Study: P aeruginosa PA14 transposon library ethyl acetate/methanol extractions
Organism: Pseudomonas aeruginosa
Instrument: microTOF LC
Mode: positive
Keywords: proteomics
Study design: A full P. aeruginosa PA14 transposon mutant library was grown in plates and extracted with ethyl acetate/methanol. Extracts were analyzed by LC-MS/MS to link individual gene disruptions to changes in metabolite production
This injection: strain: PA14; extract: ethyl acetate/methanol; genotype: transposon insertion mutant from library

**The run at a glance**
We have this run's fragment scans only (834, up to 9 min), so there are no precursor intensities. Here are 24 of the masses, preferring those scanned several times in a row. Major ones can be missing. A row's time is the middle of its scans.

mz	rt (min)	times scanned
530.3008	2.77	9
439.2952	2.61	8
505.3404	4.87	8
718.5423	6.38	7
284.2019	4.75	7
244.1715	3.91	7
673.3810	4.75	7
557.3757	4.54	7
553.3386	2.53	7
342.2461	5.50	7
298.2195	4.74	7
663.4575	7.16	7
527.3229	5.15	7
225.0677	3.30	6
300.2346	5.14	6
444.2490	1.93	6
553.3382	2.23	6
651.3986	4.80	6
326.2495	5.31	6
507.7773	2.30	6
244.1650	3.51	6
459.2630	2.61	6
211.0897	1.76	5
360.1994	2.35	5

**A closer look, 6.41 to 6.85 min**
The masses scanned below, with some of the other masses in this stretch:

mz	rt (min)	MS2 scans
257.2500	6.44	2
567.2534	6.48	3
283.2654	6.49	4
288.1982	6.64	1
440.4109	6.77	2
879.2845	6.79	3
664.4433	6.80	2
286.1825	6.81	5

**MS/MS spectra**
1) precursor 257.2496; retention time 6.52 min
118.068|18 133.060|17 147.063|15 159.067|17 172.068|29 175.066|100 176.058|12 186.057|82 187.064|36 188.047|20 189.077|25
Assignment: Ion formula probably C16H33O2+. A better scan would help confirm this. Some main peaks are unassigned, so the spectrum may be mixed.

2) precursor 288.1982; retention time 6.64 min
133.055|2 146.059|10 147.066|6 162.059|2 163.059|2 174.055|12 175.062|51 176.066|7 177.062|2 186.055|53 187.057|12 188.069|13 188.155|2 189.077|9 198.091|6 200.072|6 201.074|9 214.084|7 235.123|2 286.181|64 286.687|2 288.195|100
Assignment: Composition C18H26NO2+; not identified further.

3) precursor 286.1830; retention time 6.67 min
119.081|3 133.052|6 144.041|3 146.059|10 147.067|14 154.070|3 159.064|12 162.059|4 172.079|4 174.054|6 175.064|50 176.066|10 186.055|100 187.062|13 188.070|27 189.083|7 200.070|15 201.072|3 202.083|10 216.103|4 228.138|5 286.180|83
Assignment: Reads as calcium adduct ion (CaC15H29NNa+).

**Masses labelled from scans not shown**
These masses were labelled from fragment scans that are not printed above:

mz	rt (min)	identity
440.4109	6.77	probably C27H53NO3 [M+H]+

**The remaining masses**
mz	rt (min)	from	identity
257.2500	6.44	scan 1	tentatively C16H33O2+ (the spectrum may be mixed)
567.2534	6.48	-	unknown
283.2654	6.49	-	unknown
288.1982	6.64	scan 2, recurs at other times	probably C18H26NO2+ (perhaps background, or a peak's tail)
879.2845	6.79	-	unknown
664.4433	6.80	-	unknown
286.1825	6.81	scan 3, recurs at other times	probably a calcium adduct ion (perhaps background, or a peak's tail)